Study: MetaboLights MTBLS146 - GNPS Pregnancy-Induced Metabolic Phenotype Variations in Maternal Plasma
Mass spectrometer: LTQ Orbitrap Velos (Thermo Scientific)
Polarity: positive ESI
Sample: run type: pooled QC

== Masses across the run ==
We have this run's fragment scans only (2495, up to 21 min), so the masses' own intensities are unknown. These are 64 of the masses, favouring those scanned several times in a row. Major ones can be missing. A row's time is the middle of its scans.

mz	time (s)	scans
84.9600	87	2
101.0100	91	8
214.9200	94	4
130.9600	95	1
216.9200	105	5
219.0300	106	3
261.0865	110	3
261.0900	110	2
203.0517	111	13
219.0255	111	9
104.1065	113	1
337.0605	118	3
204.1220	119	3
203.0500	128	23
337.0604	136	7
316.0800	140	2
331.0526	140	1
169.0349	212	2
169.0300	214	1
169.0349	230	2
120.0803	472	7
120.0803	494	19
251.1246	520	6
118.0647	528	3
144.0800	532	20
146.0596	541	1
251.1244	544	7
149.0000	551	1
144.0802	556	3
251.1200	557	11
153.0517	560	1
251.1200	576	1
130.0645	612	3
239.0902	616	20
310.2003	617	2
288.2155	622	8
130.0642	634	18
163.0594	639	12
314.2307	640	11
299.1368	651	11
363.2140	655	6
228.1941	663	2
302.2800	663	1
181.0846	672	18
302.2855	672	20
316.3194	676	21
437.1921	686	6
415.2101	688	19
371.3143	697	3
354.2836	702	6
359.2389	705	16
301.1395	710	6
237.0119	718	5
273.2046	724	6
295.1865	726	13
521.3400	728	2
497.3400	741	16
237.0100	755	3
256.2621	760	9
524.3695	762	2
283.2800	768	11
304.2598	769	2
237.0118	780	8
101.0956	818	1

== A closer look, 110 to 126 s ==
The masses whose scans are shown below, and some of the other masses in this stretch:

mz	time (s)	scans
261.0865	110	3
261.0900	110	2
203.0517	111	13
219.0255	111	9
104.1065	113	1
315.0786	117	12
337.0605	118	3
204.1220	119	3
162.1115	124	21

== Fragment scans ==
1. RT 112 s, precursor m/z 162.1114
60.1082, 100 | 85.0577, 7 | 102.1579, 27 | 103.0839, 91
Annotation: Tentative composition C7H16NO3+. This scan alone may not settle the call. Much of the strong signal is not assigned to this ion.

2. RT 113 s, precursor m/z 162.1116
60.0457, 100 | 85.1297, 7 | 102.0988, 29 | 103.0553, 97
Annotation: Tentative composition C7H16NO3+. This scan alone may not settle the call. Much of the strong signal is not assigned to this ion.

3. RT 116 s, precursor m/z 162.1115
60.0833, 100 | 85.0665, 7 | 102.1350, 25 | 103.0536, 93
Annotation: Tentative composition C7H16NO3+. This scan alone may not settle the call. Much of the strong signal is not assigned to this ion.

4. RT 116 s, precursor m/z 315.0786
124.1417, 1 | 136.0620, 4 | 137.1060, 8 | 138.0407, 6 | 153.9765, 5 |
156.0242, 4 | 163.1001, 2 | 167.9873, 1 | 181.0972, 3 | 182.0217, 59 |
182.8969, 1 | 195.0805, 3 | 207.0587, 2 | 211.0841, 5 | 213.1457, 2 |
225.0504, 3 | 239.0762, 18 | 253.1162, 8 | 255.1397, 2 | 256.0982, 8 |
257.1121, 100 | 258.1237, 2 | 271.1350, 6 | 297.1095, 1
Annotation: Composition C10H16N2NaO8+; not identified further. This scan alone may not settle the call. Much of the strong signal is not assigned to this ion.

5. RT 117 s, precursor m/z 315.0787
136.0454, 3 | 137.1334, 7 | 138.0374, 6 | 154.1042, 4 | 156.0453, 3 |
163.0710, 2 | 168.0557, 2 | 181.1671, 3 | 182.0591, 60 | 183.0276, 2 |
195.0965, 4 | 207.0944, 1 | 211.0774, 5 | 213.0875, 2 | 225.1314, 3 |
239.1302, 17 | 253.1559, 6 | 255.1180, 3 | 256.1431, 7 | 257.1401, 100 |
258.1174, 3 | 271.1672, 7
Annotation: Composition C10H16N2NaO8+; not identified further. This scan alone may not settle the call. Much of the strong signal is not assigned to this ion.

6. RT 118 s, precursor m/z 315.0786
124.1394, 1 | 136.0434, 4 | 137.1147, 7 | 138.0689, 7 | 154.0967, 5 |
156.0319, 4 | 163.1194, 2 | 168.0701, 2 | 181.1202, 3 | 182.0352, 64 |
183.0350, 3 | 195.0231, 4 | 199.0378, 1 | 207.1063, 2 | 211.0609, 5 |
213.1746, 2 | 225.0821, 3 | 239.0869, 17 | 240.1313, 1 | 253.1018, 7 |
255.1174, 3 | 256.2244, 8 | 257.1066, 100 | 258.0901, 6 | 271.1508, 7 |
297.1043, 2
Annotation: Tentative composition C10H16N2NaO8+. This scan alone may not settle the call. Much of the strong signal is not assigned to this ion.

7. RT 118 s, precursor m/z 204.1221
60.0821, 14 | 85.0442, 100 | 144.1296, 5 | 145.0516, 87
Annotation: Composition C9H18NO4+; not identified further. This scan alone may not settle the call. Much of the strong signal is not assigned to this ion.

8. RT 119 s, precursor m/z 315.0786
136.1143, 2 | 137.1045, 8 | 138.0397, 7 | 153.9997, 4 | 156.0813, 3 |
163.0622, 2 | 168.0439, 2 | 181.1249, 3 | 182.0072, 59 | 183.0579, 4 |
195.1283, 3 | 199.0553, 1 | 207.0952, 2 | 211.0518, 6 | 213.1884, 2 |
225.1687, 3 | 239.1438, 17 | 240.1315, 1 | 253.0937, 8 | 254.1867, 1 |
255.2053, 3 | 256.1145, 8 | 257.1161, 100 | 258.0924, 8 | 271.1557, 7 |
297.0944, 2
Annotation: Composition C10H16N2NaO8+; not identified further. This scan alone may not settle the call. Much of the strong signal is not assigned to this ion.

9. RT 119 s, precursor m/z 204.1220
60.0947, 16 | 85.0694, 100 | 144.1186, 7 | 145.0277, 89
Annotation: Composition C9H18NO4+; not identified further. This scan alone may not settle the call. Much of the strong signal is not assigned to this ion.

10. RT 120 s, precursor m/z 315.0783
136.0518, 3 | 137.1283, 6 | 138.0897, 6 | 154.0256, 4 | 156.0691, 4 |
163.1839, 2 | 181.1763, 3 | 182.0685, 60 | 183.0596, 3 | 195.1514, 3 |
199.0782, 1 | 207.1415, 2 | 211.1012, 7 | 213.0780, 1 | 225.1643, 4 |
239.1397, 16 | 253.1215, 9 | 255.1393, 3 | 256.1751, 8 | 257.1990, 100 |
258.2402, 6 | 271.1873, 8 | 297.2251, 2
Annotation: Tentative composition C10H16N2NaO8+. This scan alone may not settle the call. Much of the strong signal is not assigned to this ion.

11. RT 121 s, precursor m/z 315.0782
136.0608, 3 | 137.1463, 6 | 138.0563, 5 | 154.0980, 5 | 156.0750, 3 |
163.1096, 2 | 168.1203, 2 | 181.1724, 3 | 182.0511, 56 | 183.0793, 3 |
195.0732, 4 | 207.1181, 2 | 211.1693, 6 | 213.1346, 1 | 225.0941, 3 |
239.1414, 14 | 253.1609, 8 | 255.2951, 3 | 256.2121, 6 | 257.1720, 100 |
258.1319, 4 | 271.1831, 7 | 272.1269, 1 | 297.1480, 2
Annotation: Composition C10H16N2NaO8+; not identified further. This scan alone may not settle the call. Much of the strong signal is not assigned to this ion.

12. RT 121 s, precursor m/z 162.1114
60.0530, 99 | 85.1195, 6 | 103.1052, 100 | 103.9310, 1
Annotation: Tentative composition C7H16NO3+. This scan alone may not settle the call. Much of the strong signal is not assigned to this ion.

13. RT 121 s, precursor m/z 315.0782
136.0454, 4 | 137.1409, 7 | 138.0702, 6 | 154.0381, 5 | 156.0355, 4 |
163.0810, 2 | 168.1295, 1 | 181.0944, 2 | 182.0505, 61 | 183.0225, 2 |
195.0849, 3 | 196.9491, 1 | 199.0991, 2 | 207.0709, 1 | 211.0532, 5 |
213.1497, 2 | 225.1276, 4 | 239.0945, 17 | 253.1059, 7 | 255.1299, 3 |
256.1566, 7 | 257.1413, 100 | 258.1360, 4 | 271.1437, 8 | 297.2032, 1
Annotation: Composition C10H16N2NaO8+; not identified further. This scan alone may not settle the call. Much of the strong signal is not assigned to this ion.

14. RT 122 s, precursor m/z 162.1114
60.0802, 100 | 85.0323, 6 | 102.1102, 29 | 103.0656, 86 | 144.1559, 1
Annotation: Tentative composition C7H16NO3+. This scan alone may not settle the call. Much of the strong signal is not assigned to this ion.

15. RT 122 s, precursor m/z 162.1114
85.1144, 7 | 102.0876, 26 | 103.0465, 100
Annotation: Tentative composition C7H16NO3+. This scan alone may not settle the call. Much of the strong signal is not assigned to this ion.

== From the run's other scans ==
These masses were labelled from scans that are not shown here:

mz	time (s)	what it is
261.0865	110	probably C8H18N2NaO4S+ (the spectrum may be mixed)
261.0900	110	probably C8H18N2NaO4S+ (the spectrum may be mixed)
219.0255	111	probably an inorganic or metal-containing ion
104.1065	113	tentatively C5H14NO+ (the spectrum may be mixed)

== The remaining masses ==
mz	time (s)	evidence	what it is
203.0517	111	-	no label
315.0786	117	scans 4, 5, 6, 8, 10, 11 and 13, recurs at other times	probably C10H16N2NaO8+ (the spectrum may be mixed) (perhaps background, or a peak's tail)
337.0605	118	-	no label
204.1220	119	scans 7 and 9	probably C9H18NO4+ (the spectrum may be mixed)
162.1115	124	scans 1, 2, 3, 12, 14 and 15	tentatively C7H16NO3+ (the spectrum may be mixed)